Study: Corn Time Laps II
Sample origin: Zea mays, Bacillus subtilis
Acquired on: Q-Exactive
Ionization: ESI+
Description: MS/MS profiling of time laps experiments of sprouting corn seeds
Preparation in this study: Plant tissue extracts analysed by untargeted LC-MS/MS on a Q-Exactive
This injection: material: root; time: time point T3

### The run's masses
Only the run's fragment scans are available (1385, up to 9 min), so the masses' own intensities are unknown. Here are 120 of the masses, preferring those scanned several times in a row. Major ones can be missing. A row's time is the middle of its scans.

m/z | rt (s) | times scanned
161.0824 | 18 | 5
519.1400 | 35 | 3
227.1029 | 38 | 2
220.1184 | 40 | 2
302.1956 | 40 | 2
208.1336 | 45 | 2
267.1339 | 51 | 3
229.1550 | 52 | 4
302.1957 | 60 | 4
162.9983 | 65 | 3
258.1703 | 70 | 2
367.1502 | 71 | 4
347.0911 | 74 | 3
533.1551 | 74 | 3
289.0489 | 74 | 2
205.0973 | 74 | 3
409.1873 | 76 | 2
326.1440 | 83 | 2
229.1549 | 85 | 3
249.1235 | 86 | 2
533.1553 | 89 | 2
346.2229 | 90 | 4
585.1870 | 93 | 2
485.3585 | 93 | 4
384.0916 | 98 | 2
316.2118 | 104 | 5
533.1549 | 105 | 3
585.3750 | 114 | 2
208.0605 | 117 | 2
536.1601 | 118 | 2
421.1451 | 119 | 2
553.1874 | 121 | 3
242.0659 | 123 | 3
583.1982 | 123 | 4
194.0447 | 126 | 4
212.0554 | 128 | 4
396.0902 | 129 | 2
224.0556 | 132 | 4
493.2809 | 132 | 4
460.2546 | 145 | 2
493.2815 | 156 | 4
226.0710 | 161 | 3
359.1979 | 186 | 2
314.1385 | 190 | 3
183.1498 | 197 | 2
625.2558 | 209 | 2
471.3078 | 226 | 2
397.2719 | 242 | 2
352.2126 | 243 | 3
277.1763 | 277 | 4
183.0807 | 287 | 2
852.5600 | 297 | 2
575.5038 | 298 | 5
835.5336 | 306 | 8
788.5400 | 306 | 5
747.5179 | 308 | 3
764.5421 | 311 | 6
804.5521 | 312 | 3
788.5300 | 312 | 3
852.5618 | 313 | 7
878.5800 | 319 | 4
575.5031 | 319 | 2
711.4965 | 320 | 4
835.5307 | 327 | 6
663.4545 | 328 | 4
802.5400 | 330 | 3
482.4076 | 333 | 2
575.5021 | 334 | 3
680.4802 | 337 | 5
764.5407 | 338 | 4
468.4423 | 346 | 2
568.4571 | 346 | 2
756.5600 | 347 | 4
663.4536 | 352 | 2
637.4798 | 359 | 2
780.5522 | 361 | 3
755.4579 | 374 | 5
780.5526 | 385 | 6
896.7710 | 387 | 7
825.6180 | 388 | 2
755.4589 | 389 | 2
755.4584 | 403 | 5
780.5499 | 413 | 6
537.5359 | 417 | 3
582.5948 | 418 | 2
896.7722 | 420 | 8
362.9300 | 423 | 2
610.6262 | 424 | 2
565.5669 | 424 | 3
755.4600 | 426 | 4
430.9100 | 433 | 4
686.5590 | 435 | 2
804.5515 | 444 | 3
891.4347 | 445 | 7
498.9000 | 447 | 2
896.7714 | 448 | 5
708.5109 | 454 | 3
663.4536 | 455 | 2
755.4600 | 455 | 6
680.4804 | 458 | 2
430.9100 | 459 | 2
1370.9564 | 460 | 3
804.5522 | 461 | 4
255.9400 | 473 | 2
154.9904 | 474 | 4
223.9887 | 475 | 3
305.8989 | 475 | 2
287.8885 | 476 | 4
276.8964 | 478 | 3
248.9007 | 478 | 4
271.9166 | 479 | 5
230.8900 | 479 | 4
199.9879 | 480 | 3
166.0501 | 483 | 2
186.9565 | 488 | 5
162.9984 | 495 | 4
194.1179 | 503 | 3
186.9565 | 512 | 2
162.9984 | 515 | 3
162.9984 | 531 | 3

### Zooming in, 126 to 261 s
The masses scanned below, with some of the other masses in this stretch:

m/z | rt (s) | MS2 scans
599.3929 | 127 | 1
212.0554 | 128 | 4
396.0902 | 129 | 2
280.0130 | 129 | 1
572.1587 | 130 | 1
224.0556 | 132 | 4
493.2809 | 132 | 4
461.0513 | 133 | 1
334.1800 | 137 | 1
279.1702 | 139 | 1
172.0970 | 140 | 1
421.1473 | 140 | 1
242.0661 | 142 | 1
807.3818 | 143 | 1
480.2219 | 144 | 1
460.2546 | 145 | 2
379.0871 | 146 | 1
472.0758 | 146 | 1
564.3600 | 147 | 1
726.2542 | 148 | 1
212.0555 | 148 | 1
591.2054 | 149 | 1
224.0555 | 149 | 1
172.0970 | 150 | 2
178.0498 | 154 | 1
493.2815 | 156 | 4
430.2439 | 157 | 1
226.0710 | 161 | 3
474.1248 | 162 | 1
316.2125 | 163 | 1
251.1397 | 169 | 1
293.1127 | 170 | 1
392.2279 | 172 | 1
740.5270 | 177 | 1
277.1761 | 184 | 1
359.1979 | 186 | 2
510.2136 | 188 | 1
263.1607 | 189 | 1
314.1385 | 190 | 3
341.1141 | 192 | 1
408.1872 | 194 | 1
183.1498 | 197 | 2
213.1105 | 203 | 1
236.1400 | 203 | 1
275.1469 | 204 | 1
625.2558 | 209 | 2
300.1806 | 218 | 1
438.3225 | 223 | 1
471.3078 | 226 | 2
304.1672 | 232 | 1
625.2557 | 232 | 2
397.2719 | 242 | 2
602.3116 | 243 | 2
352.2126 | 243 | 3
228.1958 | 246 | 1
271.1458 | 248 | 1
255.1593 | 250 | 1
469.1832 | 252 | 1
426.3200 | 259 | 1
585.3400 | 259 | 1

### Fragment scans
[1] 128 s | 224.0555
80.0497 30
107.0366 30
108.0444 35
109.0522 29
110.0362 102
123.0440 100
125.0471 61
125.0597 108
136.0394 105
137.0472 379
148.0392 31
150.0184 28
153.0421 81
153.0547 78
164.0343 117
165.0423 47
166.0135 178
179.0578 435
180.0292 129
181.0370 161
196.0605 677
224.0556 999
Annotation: The ion is C10H10NO5+. Possibly formed in the source.
Annotated peaks: 224.0556: precursor; 196.0605: C9H10NO4+; 181.0370: C8H7NO4+•; 180.0292: C8H6NO4+; 179.0578: C9H9NO3+•; 166.0135: C7H4NO4+; 164.0343: C8H6NO3+; 153.0547: C8H9O3+; 153.0421: C7H7NO3+•; 150.0184: C7H4NO3+; 148.0392: C8H6NO2+; 137.0472: C7H7NO2+•; 136.0394: C7H6NO2+; 125.0597: C7H9O2+; 123.0440: C7H7O2+; 110.0362: C6H6O2+•; 108.0444: C6H6NO+; 80.0497: C5H6N+

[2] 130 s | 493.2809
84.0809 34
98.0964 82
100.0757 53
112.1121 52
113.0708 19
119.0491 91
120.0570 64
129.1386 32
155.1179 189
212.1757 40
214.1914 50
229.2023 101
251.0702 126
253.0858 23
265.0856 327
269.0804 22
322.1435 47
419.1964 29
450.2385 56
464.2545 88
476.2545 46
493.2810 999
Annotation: Tentatively O=C1C2c3cc(ccc3OC2c2ccc(O)cc2)C2CC(O)=NCCCN1CCCCNCCCN2 or a related isomer (C28H36N4O4, [M+H]+). Likely class: 2-arylbenzofuran flavonoids.
Annotated peaks: 493.2810: precursor; 476.2545: C28H34N3O4+; 464.2545: C27H34N3O4+; 450.2385: C26H32N3O4+; 419.1964: C25H27N2O4+; 322.1435: C20H20NO3+; 269.0804: C16H13O4+; 265.0856: C17H13O3+; 253.0858: C16H13O3+; 251.0702: C16H11O3+; 229.2023: C11H25N4O+; 214.1914: C11H24N3O+; 212.1757: C11H22N3O+; 155.1179: C8H15N2O+; 129.1386: C7H17N2+; 120.0570: C8H8O+•; 119.0491: C8H7O+; 113.0708: C5H9N2O+; 112.1121: C7H14N+; 100.0757: C5H10NO+; 98.0964: C6H12N+; 84.0809: C5H10N+
Chance of each structure for C28H36N4O4 [M+H]+: O=C1C2c3cc(ccc3OC2c2ccc(O)cc2)C2CC(O)=NCCCN1CCCCNCCCN2 0.35; O=C1CC2NCCCNCCCCN(CCCN1)C(=O)C=Cc1ccc(O)c(c1)Oc1ccc2cc1 0.12; O=C1CC2NCCCNCCCCN(CCCN1)C(=O)C1c3c(cccc32)OC1c1ccc(O)cc1 0.11; O=C1CC2NCCCCNCCCN(CCCN1)C(=O)C1c3cc2ccc3OC1c1ccc(O)cc1 0.06; none of these 0.36

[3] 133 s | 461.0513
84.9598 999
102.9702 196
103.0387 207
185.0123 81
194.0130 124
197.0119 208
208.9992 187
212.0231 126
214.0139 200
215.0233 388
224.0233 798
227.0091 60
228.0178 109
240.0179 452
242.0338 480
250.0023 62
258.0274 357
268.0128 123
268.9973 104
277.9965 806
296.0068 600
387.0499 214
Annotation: Neutral losses: C2H2O3 to 387.0499. Low-mass fragments fit 103.0387 C4H7O3+.

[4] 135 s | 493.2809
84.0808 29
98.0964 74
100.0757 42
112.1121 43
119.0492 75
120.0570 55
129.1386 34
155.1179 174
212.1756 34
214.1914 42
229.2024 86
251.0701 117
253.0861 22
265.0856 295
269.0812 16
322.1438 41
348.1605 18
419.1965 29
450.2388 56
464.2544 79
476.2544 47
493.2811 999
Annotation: Tentatively O=C1C2c3cc(ccc3OC2c2ccc(O)cc2)C2CC(O)=NCCCN1CCCCNCCCN2 or a related isomer (C28H36N4O4, [M+H]+). Likely class: 2-arylbenzofuran flavonoids.
Annotated peaks: 493.2811: precursor; 476.2544: C28H34N3O4+; 464.2544: C27H34N3O4+; 450.2388: C26H32N3O4+; 419.1965: C25H27N2O4+; 348.1605: C22H22NO3+; 322.1438: C20H20NO3+; 265.0856: C17H13O3+; 253.0861: C16H13O3+; 251.0701: C16H11O3+; 229.2024: C11H25N4O+; 214.1914: C11H24N3O+; 212.1756: C11H22N3O+; 155.1179: C8H15N2O+; 129.1386: C7H17N2+; 120.0570: C8H8O+•; 119.0492: C8H7O+; 112.1121: C7H14N+; 100.0757: C5H10NO+; 98.0964: C6H12N+; 84.0808: C5H10N+
Chance of each structure for C28H36N4O4 [M+H]+: O=C1C2c3cc(ccc3OC2c2ccc(O)cc2)C2CC(O)=NCCCN1CCCCNCCCN2 0.35; O=C1CC2NCCCNCCCCN(CCCN1)C(=O)C=Cc1ccc(O)c(c1)Oc1ccc2cc1 0.12; O=C1CC2NCCCNCCCCN(CCCN1)C(=O)C1c3c(cccc32)OC1c1ccc(O)cc1 0.11; O=C1CC2NCCCCNCCCN(CCCN1)C(=O)C1c3cc2ccc3OC1c1ccc(O)cc1 0.06; none of these 0.36

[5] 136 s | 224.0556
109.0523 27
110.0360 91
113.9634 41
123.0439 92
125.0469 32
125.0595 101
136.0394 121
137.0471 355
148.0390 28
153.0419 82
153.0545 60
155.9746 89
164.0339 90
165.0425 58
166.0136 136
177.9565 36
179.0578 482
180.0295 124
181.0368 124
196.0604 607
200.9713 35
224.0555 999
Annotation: The ion is C10H10NO5+.
Annotated peaks: 224.0555: precursor; 196.0604: C9H10NO4+; 181.0368: C8H7NO4+•; 180.0295: C8H6NO4+; 179.0578: C9H9NO3+•; 166.0136: C7H4NO4+; 164.0339: C8H6NO3+; 153.0545: C8H9O3+; 153.0419: C7H7NO3+•; 148.0390: C8H6NO2+; 137.0471: C7H7NO2+•; 136.0394: C7H6NO2+; 125.0595: C7H9O2+; 123.0439: C7H7O2+; 110.0360: C6H6O2+•

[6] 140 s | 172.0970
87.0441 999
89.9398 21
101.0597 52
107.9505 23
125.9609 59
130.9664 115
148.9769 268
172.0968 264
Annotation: The ion is C8H14NO3+. Possibly formed in the source.
Annotated peaks: 172.0968: precursor; 101.0597: C5H9O2+; 87.0441: C4H7O2+

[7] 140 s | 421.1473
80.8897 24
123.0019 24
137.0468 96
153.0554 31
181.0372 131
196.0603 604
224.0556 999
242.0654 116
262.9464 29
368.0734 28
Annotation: Ion C16H25N2O11+, likely [M+NH4]+ of C16H21NO11; structure open. A better scan would help confirm this.
Annotated peaks: 242.0654: C10H12NO6+; 224.0556: C10H10NO5+; 196.0603: C9H10NO4+; 181.0372: C8H7NO4+•
Chance of each structure for C16H21NO11 [M+NH4]+: COc1ccc2c(c1OC)OC(OC1OC(CO)C(O)C(O)C1O)C(=O)N2O 0.51; none of these 0.49

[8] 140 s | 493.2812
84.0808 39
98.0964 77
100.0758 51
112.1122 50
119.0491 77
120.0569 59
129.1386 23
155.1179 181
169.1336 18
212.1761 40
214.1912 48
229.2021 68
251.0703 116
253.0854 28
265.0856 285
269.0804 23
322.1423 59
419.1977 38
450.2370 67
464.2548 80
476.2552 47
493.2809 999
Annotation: Tentatively O=C1C2c3cc(ccc3OC2c2ccc(O)cc2)C2CC(O)=NCCCN1CCCCNCCCN2 or a related isomer (C28H36N4O4, [M+H]+). Likely class: 2-arylbenzofuran flavonoids.
Annotated peaks: 493.2809: precursor; 476.2552: C28H34N3O4+; 464.2548: C27H34N3O4+; 450.2370: C26H32N3O4+; 419.1977: C25H27N2O4+; 269.0804: C16H13O4+; 265.0856: C17H13O3+; 253.0854: C16H13O3+; 251.0703: C16H11O3+; 229.2021: C11H25N4O+; 214.1912: C11H24N3O+; 212.1761: C11H22N3O+; 169.1336: C9H17N2O+; 155.1179: C8H15N2O+; 129.1386: C7H17N2+; 120.0569: C8H8O+•; 119.0491: C8H7O+; 112.1122: C7H14N+; 100.0758: C5H10NO+; 98.0964: C6H12N+; 84.0808: C5H10N+
Chance of each structure for C28H36N4O4 [M+H]+: O=C1C2c3cc(ccc3OC2c2ccc(O)cc2)C2CC(O)=NCCCN1CCCCNCCCN2 0.35; O=C1CC2NCCCNCCCCN(CCCN1)C(=O)C=Cc1ccc(O)c(c1)Oc1ccc2cc1 0.12; O=C1CC2NCCCNCCCCN(CCCN1)C(=O)C1c3c(cccc32)OC1c1ccc(O)cc1 0.11; O=C1CC2NCCCCNCCCN(CCCN1)C(=O)C1c3cc2ccc3OC1c1ccc(O)cc1 0.06; none of these 0.36

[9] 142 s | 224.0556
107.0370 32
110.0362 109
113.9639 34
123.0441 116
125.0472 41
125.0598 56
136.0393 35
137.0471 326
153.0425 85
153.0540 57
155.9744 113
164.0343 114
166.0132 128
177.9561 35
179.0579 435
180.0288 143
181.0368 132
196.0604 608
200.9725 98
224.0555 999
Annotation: Ion formula probably C10H10NO5+.
Annotated peaks: 224.0555: precursor; 196.0604: C9H10NO4+; 181.0368: C8H7NO4+•; 180.0288: C8H6NO4+; 179.0579: C9H9NO3+•; 166.0132: C7H4NO4+; 164.0343: C8H6NO3+; 153.0540: C8H9O3+; 153.0425: C7H7NO3+•; 137.0471: C7H7NO2+•; 136.0393: C7H6NO2+; 125.0598: C7H9O2+; 123.0441: C7H7O2+; 110.0362: C6H6O2+•

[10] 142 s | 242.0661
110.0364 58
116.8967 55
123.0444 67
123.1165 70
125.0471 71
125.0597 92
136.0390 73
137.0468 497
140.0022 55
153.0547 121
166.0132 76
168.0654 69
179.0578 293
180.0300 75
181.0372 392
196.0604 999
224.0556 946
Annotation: Ion C10H12NO6+, likely [M+H]+ of C10H11NO6; structure open.
Annotated peaks: 224.0556: C10H10NO5+; 196.0604: C9H10NO4+; 181.0372: C8H7NO4+•; 180.0300: C8H6NO4+; 179.0578: C9H9NO3+•; 168.0654: C8H10NO3+; 166.0132: C7H4NO4+; 153.0547: C8H9O3+; 137.0468: C7H7NO2+•; 136.0390: C7H6NO2+; 125.0597: C7H9O2+; 123.0444: C7H7O2+
Chance of each structure for C10H11NO6 [M+H]+: 2,4-Dihydroxy-7,8-dimethoxy-2H-1,4-benzoxazin-3(4H)-one, COc1ccc2c(c1OC)OC(O)C(=O)N2O 0.15; 2,4-Dihydroxy-6,7-dimethoxy-2H-1,4-benzoxazin-3(4H)-one, COc1cc2c(cc1OC)N(O)C(=O)C(O)O2 0.08; COc1cc(CC(=O)O)c([N+](=O)[O-])cc1OC 0.04; none of these 0.73

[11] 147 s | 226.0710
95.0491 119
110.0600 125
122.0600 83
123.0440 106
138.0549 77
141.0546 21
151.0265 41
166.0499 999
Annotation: The ion is C10H12NO5+.
Annotated peaks: 166.0499: C8H8NO3+; 138.0549: C7H8NO2+; 123.0440: C7H7O2+; 122.0600: C7H8NO+; 110.0600: C6H8NO+; 95.0491: C6H7O+

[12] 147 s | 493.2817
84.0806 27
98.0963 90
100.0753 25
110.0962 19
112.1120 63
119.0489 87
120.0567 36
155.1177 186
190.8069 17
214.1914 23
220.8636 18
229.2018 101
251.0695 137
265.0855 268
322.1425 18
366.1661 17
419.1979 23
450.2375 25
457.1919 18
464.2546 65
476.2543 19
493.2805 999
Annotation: Tentatively O=C1C2c3cc(ccc3OC2c2ccc(O)cc2)C2CC(O)=NCCCN1CCCCNCCCN2 or a related isomer (C28H36N4O4, [M+H]+). Likely class: 2-arylbenzofuran flavonoids.
Annotated peaks: 493.2805: precursor; 476.2543: C28H34N3O4+; 464.2546: C27H34N3O4+; 450.2375: C26H32N3O4+; 419.1979: C25H27N2O4+; 265.0855: C17H13O3+; 251.0695: C16H11O3+; 229.2018: C11H25N4O+; 214.1914: C11H24N3O+; 155.1177: C8H15N2O+; 120.0567: C8H8O+•; 119.0489: C8H7O+; 112.1120: C7H14N+; 110.0962: C7H12N+; 100.0753: C5H10NO+; 98.0963: C6H12N+; 84.0806: C5H10N+
Chance of each structure for C28H36N4O4 [M+H]+: O=C1C2c3cc(ccc3OC2c2ccc(O)cc2)C2CC(O)=NCCCN1CCCCNCCCN2 0.35; O=C1CC2NCCCNCCCCN(CCCN1)C(=O)C=Cc1ccc(O)c(c1)Oc1ccc2cc1 0.12; O=C1CC2NCCCNCCCCN(CCCN1)C(=O)C1c3c(cccc32)OC1c1ccc(O)cc1 0.11; O=C1CC2NCCCCNCCCN(CCCN1)C(=O)C1c3cc2ccc3OC1c1ccc(O)cc1 0.06; none of these 0.36

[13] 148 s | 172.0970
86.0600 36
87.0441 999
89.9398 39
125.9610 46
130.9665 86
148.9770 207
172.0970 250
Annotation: The ion is C8H14NO3+. Possibly formed in the source.
Annotated peaks: 172.0970: precursor; 87.0441: C4H7O2+

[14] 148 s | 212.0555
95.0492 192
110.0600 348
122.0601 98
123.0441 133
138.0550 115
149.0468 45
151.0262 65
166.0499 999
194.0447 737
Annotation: [M+H]+ of C9H9NO5, probably DIMBOA, COc1ccc2c(c1)OC(O)C(=O)N2O. Likely class: Benzoxazines.
Annotated peaks: 194.0447: C9H8NO4+; 166.0499: C8H8NO3+; 138.0550: C7H8NO2+; 123.0441: C7H7O2+; 122.0601: C7H8NO+; 110.0600: C6H8NO+; 95.0492: C6H7O+
Chance of each structure for C9H9NO5 [M+H]+: DIMBOA, COc1ccc2c(c1)OC(O)C(=O)N2O 0.80; none of these 0.20

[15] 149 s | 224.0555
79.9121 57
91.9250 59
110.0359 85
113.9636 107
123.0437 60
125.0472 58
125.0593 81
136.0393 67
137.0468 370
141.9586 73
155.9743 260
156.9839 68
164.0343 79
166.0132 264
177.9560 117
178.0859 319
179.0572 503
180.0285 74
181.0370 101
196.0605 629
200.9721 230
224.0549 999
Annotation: Ion formula probably C10H10NO5+.
Annotated peaks: 224.0549: precursor; 196.0605: C9H10NO4+; 181.0370: C8H7NO4+•; 180.0285: C8H6NO4+; 179.0572: C9H9NO3+•; 166.0132: C7H4NO4+; 164.0343: C8H6NO3+; 137.0468: C7H7NO2+•; 136.0393: C7H6NO2+; 125.0593: C7H9O2+; 123.0437: C7H7O2+; 110.0359: C6H6O2+•
Chance of each structure for C10H11NO6 [M+H-H2O]+: COc1cc(CC(=O)O)c([N+](=O)[O-])cc1OC 0.09; 2,4-Dihydroxy-7,8-dimethoxy-2H-1,4-benzoxazin-3(4H)-one, COc1ccc2c(c1OC)OC(O)C(=O)N2O 0.09; none of these 0.82

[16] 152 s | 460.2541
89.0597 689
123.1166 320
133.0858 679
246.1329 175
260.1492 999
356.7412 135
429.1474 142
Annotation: Ranked ion formulas (unconfirmed): C22H38NO9+ 0.75. If right, neutral C22H34O9, [M+NH4]+. Assuming C22H38NO9+: fragments: 260.1492 C12H22NO5+, 246.1329 C11H20NO5+, 133.0858 C6H13O3+, 123.1166 C9H15+, 89.0597 C4H9O2+.

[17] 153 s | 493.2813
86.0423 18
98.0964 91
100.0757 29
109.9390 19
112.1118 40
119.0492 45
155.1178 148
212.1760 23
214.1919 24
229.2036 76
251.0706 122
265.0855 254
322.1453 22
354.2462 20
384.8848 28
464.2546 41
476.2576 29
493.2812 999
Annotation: Tentatively O=C1C2c3cc(ccc3OC2c2ccc(O)cc2)C2CC(O)=NCCCN1CCCCNCCCN2 or a related isomer (C28H36N4O4, [M+H]+). Likely class: 2-arylbenzofuran flavonoids.
Annotated peaks: 493.2812: precursor; 464.2546: C27H34N3O4+; 322.1453: C20H20NO3+; 265.0855: C17H13O3+; 251.0706: C16H11O3+; 214.1919: C11H24N3O+; 212.1760: C11H22N3O+; 155.1178: C8H15N2O+; 119.0492: C8H7O+; 112.1118: C7H14N+; 100.0757: C5H10NO+; 98.0964: C6H12N+
Chance of each structure for C28H36N4O4 [M+H]+: O=C1C2c3cc(ccc3OC2c2ccc(O)cc2)C2CC(O)=NCCCN1CCCCNCCCN2 0.35; O=C1CC2NCCCNCCCCN(CCCN1)C(=O)C=Cc1ccc(O)c(c1)Oc1ccc2cc1 0.12; O=C1CC2NCCCNCCCCN(CCCN1)C(=O)C1c3c(cccc32)OC1c1ccc(O)cc1 0.11; O=C1CC2NCCCCNCCCN(CCCN1)C(=O)C1c3cc2ccc3OC1c1ccc(O)cc1 0.06; none of these 0.36

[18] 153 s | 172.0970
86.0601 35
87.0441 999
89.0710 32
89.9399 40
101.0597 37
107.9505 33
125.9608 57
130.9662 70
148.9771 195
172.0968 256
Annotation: Ion formula probably C8H14NO3+. Possibly formed in the source.
Annotated peaks: 172.0968: precursor; 87.0441: C4H7O2+

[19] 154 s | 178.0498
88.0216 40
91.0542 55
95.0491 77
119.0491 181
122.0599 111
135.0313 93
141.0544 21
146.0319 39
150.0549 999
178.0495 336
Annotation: The ion is C9H8NO3+.
Annotated peaks: 178.0495: precursor; 150.0549: C8H8NO2+; 122.0599: C7H8NO+; 119.0491: C8H7O+; 95.0491: C6H7O+; 91.0542: C7H7+

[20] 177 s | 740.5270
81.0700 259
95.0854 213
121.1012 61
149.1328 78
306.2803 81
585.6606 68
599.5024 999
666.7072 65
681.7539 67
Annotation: [M+H]+ of PE 36:4, C41H74NO8P (rule-based lipid annotation).
Annotated peaks: 599.5024: C39H67O4+; 306.2803: C20H36NO+; 149.1328: C11H17+; 121.1012: C9H13+; 95.0854: C7H11+; 81.0700: C6H9+

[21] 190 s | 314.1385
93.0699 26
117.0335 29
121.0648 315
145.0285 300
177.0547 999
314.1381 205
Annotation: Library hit: feruloyltyramine; C18H19NO4; [M+H]+; COc1cc(C=CC(=O)NCCc2ccc(O)cc2)ccc1O. Class: Benzenoids > Phenols.
Annotated peaks: 314.1381: precursor; 177.0547: C10H9O3+ feruloyl acylium; 145.0285: C9H5O2+; 121.0648: C8H9O+ (*CCc1ccc(O)cc1); 117.0335: C8H5O+; 93.0699: C7H9+

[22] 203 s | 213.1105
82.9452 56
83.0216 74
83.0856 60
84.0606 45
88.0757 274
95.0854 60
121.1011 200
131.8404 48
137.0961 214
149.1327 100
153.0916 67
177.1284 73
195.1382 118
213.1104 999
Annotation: Low-mass fragments fit 121.1011 C9H13+, 95.0854 C7H11+, 88.0757 C4H10NO+, 83.0856 C6H11+.

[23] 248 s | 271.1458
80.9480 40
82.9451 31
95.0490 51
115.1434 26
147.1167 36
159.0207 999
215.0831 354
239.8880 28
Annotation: Ion C14H24O3P+, likely [M+H]+ of C14H23O3P; structure open. Likely class: Benzene and substituted derivatives.
Annotated peaks: 215.0831: C10H16O3P+; 159.0207: C6H8O3P+
Chance of each structure for C14H23O3P [M+H]+: (2,4-ditert-butylphenyl) dihydrogen phosphite, CC(C)(C)c1ccc(OP(O)O)c(C(C)(C)C)c1 0.36; none of these 0.64

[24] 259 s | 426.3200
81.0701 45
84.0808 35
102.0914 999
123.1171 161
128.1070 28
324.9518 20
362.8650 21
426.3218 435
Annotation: Ion C24H44NO5+, likely [M+H]+ of C24H43NO5; structure open.
Annotated peaks: 426.3218: precursor; 123.1171: C9H15+; 102.0914: C5H12NO+; 81.0701: C6H9+

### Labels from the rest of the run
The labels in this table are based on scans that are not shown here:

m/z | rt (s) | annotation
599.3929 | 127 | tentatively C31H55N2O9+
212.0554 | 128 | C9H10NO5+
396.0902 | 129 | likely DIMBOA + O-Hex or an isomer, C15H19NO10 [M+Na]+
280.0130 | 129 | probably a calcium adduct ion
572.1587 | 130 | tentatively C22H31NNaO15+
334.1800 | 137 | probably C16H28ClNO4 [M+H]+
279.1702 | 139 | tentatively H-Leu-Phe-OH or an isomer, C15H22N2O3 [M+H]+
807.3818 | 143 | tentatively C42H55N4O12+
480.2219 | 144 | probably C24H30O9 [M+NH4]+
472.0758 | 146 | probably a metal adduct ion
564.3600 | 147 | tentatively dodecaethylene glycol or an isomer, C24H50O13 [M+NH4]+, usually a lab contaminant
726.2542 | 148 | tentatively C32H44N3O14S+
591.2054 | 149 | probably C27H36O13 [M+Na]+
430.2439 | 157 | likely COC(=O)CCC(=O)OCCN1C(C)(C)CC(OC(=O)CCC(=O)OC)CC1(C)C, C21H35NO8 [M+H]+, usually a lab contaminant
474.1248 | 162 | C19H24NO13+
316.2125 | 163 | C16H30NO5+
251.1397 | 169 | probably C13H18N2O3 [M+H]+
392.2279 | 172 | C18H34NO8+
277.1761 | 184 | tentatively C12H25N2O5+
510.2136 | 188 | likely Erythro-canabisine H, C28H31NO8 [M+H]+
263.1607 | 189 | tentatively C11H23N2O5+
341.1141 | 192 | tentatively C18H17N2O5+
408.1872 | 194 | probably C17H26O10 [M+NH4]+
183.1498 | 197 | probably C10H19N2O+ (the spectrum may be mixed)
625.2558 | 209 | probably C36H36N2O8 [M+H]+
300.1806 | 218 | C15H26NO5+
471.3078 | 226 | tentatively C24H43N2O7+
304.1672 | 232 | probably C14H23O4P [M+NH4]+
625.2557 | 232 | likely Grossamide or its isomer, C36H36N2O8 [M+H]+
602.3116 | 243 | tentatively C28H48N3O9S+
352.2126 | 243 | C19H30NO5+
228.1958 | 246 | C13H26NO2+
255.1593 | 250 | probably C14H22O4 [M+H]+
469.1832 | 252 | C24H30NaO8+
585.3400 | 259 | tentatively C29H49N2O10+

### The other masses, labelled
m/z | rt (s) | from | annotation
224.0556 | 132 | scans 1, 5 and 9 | C10H10NO5+
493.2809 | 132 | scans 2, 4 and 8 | tentatively O=C1C2c3cc(ccc3OC2c2ccc(O)cc2)C2CC(O)=NCCCN1CCCCNCCCN2 or an isomer, C28H36N4O4 [M+H]+
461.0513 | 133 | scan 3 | no label
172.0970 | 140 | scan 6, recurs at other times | probably C8H14NO3+ (perhaps background, or a peak's tail)
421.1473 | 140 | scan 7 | probably C16H21NO11 [M+NH4]+
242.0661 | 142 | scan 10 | probably C10H11NO6 [M+H]+
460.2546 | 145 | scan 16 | no label
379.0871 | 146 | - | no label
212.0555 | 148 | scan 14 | likely DIMBOA, C9H9NO5 [M+H]+
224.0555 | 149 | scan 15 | tentatively C10H10NO5+
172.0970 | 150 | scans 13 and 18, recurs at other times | probably C8H14NO3+ (perhaps background, or a peak's tail)
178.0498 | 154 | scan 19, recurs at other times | C9H8NO3+ (perhaps background, or a peak's tail)
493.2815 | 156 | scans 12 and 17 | tentatively O=C1C2c3cc(ccc3OC2c2ccc(O)cc2)C2CC(O)=NCCCN1CCCCNCCCN2 or an isomer, C28H36N4O4 [M+H]+
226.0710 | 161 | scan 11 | C10H12NO5+
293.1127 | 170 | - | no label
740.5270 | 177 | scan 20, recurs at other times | PE 36:4, C41H74NO8P [M+H]+ (perhaps background, or a peak's tail)
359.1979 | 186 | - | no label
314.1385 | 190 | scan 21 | putatively feruloyltyramine, C18H19NO4 [M+H]+
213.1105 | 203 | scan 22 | no label
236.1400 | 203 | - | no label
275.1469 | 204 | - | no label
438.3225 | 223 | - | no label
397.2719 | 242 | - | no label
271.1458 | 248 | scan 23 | probably C14H23O3P [M+H]+
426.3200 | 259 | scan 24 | probably C24H43NO5 [M+H]+